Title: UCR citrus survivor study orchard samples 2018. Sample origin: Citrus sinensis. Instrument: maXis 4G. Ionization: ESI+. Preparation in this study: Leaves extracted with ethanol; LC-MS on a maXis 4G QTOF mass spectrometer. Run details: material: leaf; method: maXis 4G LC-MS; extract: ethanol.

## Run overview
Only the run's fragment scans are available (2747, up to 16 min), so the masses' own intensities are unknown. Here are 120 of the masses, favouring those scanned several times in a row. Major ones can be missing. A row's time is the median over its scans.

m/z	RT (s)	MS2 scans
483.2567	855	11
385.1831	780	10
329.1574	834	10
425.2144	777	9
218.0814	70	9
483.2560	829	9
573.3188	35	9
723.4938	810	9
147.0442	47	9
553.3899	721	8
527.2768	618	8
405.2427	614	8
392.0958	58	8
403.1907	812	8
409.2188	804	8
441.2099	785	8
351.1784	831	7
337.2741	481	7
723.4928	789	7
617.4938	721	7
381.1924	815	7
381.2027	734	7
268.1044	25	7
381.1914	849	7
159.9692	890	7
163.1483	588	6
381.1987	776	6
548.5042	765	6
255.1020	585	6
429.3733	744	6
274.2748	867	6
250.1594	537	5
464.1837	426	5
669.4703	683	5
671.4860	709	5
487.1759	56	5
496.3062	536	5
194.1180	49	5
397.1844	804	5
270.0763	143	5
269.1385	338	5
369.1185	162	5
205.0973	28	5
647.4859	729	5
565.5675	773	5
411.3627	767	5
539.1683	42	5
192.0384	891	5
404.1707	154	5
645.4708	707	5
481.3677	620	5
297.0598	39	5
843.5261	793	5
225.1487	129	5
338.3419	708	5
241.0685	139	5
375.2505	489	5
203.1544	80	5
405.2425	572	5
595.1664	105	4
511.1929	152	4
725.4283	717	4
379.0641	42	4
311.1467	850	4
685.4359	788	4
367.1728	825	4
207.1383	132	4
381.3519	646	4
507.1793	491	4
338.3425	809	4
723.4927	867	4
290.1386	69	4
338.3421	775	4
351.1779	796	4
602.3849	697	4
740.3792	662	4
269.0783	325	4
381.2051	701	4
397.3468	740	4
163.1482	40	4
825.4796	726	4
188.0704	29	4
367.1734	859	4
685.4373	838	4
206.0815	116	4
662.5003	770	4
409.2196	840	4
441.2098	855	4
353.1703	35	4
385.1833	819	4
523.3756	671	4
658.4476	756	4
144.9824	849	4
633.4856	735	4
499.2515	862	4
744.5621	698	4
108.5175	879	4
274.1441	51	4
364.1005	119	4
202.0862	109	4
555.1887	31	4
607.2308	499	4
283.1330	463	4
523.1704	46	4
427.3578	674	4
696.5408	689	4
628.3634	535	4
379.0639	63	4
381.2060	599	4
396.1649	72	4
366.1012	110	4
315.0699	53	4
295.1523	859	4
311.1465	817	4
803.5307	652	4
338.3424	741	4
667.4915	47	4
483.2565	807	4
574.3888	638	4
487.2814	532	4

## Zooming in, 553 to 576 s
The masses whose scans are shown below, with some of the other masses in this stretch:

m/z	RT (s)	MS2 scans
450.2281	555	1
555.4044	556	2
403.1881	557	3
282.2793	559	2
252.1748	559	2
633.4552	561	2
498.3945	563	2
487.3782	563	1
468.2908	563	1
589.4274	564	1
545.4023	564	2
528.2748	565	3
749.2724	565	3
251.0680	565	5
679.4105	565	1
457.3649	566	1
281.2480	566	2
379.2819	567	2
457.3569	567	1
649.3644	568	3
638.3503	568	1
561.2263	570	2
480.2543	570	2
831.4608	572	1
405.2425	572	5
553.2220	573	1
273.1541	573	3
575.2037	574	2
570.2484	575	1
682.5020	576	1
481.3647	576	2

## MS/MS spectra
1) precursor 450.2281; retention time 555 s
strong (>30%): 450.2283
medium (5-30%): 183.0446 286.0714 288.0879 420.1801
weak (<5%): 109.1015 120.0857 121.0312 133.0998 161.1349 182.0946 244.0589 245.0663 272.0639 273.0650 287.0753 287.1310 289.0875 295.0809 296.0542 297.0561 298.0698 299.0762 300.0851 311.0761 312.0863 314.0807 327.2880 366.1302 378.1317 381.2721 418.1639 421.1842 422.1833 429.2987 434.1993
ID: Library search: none. Formula candidates: C27H32NO5+, score 0.42. Fragments with one fitting formula: 109.1015 C8H13+.

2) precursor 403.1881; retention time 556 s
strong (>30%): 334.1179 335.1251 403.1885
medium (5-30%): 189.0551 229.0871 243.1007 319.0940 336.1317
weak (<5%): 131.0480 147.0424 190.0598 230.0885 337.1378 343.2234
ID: C24H28NaO4+; most likely C24H28O4 as [M+Na]+. No structure assigned. (p = 0.92).
Peak formulas, by exact mass:
m/z 403.1885 precursor
m/z 336.1317 C19H21NaO4+•
m/z 335.1251 C19H20NaO4+ (loss of C5H8)
m/z 334.1179 C19H19NaO4+•
m/z 319.0940 C18H16NaO4+ (loss of C6H12)
m/z 243.1007 C15H15O3+
m/z 189.0551 C11H9O3+
Structure candidates for C24H28O4 [M+Na]+, most likely first:
25% Ponfolin, C=CC(C)(C)Oc1c2c(c(C(C)(C)C=C)c3oc(=O)ccc13)OC(C)(C)C=C2
4% Clausarin, C=CC(C)(C)c1cc2c(O)c3c(c(C(C)(C)C=C)c2oc1=O)OC(C)(C)C=C3
71% something else

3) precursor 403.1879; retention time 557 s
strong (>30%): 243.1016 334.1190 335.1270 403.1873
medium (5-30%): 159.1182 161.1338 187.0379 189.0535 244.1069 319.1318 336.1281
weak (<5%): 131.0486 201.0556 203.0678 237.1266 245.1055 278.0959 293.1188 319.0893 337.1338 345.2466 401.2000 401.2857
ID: C24H28NaO4+; most likely C24H28O4 as [M+Na]+. No structure assigned. (p = 0.89).
Peak formulas, by exact mass:
m/z 403.1873 precursor
m/z 334.1190 C19H19NaO4+•
m/z 243.1016 C15H15O3+
m/z 201.0556 C12H9O3+
m/z 189.0535 C11H9O3+
m/z 187.0379 C11H7O3+
m/z 131.0486 C9H7O+
Structure candidates for C24H28O4 [M+Na]+, most likely first:
25% Ponfolin, C=CC(C)(C)Oc1c2c(c(C(C)(C)C=C)c3oc(=O)ccc13)OC(C)(C)C=C2
4% Clausarin, C=CC(C)(C)c1cc2c(O)c3c(c(C(C)(C)C=C)c2oc1=O)OC(C)(C)C=C3
71% something else

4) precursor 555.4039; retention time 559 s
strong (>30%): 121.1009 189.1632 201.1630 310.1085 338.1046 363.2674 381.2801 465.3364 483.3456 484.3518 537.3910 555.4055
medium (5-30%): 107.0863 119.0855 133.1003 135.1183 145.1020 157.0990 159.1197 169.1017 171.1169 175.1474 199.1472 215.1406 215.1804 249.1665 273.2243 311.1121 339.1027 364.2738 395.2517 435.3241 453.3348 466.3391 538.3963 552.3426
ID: C35H55O5+; most likely C35H58O7 as [M+H-2H2O]+. No structure assigned. (p = 0.73).
Peak formulas, by exact mass:
m/z 555.4055 precursor
m/z 537.3910 C35H53O4+ (loss of H2O)
m/z 484.3518 C31H48O4+•
m/z 483.3456 C31H47O4+ (loss of C4H8O)
m/z 465.3364 C31H45O3+ (loss of C4H10O2)
m/z 453.3348 C30H45O3+
m/z 435.3241 C30H43O2+
m/z 381.2801 C26H37O2+
m/z 364.2738 C26H36O+•
m/z 363.2674 C26H35O+
m/z 215.1804 C16H23+
m/z 201.1630 C15H21+
m/z 199.1472 C15H19+
m/z 189.1632 C14H21+
m/z 175.1474 C13H19+
m/z 171.1169 C13H15+
m/z 169.1017 C13H13+
m/z 145.1020 C11H13+
m/z 133.1003 C10H13+
m/z 121.1009 C9H13+
m/z 119.0855 C9H11+
m/z 107.0863 C8H11+

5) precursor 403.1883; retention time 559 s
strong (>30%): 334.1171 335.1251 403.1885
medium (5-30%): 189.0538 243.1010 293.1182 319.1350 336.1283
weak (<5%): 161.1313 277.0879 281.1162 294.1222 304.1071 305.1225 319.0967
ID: C24H28NaO4+; most likely C24H28O4 as [M+Na]+. No structure assigned. (p = 0.93).
Peak formulas, by exact mass:
m/z 403.1885 precursor
m/z 335.1251 C19H20NaO4+ (loss of C5H8)
m/z 334.1171 C19H19NaO4+•
m/z 293.1182 C19H17O3+
m/z 243.1010 C15H15O3+
m/z 189.0538 C11H9O3+
Structure candidates for C24H28O4 [M+Na]+, most likely first:
25% Ponfolin, C=CC(C)(C)Oc1c2c(c(C(C)(C)C=C)c3oc(=O)ccc13)OC(C)(C)C=C2
4% Clausarin, C=CC(C)(C)c1cc2c(O)c3c(c(C(C)(C)C=C)c2oc1=O)OC(C)(C)C=C3
71% something else

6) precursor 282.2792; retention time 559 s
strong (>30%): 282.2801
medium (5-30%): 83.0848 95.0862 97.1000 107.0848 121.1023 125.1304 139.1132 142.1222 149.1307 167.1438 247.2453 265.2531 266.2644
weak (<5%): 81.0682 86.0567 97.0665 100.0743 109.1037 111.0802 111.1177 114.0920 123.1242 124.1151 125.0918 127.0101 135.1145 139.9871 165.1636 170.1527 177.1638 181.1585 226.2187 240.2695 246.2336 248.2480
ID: The ion is C18H36NO+.

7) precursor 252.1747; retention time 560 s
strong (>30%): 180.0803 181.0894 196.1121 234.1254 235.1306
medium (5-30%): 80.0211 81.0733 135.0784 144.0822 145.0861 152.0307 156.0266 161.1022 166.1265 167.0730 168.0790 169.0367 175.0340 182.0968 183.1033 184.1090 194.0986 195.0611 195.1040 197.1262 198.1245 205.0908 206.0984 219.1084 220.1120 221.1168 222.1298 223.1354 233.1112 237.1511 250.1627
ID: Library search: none. Formula: undetermined. Mass differences fit C4H8 to 196.1121.

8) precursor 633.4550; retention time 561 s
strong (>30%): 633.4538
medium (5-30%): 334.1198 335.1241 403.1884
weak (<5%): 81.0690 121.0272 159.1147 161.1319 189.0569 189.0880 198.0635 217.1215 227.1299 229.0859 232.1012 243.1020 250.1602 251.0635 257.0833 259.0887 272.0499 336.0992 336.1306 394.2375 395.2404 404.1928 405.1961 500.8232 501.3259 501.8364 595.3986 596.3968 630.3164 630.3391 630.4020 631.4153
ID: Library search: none. Formula: undetermined. Fragments with one fitting formula: 161.1319 C12H17+, 81.0690 C6H9+.

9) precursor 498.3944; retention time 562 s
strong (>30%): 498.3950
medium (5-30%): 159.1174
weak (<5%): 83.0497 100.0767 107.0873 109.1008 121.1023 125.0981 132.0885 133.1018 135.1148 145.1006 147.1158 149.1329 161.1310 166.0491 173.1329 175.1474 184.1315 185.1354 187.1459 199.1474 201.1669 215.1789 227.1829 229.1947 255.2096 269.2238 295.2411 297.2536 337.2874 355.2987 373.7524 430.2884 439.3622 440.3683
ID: Best ion formula, uncertain: C32H52NO3+.

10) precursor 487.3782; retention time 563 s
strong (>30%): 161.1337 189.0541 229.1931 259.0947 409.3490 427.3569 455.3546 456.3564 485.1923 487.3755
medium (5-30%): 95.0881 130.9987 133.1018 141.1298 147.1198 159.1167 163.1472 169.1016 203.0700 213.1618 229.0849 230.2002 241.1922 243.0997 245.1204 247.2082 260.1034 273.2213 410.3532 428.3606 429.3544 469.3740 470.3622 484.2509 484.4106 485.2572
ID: Best ion formula, uncertain: C31H51O4+.

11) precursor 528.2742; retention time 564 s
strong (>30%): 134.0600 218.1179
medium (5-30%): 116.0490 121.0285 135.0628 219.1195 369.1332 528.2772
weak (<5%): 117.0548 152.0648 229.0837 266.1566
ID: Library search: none. Formula candidates: C25H42N3O7S+, score 0.11. Fragments with one fitting formula: 116.0490 C8H6N+.

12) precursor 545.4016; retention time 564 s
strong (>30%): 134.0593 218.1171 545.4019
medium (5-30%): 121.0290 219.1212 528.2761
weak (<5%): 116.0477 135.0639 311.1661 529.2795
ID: Best ion formula, uncertain: C28H58NaO8+. This ion alone may not settle the call. Much of the strong signal is not assigned to this ion.

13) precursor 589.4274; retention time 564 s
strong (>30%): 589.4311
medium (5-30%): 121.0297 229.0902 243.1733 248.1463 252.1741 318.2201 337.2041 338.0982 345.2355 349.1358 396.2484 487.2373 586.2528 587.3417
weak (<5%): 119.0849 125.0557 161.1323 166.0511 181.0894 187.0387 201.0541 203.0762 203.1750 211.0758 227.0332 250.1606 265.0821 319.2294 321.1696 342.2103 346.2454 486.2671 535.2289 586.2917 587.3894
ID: Best ion formula, uncertain: C30H62NaO9+. This ion alone may not settle the call.

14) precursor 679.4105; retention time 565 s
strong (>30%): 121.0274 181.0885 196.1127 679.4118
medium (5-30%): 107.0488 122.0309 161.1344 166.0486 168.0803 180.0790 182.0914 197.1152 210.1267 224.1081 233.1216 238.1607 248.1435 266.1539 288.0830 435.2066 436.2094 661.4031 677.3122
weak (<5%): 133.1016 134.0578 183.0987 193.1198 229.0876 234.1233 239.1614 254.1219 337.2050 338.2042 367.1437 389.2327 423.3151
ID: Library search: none. Formula: undetermined. Fragments with one fitting formula: 133.1016 C10H13+.

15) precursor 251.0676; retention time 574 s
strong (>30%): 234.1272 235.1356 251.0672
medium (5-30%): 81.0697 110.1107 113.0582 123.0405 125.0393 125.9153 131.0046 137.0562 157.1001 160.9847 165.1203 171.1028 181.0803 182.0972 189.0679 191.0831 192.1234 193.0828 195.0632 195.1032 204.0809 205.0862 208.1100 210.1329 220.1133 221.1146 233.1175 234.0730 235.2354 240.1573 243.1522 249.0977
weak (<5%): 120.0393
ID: Best ion formula, uncertain: C14H12NaO3+. May be an in-source fragment.

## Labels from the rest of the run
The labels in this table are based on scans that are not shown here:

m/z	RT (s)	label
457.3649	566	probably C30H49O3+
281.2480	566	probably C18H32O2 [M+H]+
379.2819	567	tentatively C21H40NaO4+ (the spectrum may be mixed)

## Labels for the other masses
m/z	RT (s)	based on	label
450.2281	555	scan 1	no label
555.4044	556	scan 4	probably C35H58O7 [M+H-2H2O]+
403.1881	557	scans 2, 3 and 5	probably C24H28O4 [M+Na]+
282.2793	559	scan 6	probably C18H36NO+
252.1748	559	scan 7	no label
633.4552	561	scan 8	no label
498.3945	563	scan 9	tentatively C32H52NO3+
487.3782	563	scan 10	tentatively C31H51O4+
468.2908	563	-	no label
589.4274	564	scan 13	tentatively C30H62NaO9+
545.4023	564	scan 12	tentatively C28H58NaO8+ (the spectrum may be mixed)
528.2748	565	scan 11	no label
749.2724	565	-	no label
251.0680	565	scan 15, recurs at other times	tentatively C14H12NaO3+ (perhaps background, or a peak's tail)
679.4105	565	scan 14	no label
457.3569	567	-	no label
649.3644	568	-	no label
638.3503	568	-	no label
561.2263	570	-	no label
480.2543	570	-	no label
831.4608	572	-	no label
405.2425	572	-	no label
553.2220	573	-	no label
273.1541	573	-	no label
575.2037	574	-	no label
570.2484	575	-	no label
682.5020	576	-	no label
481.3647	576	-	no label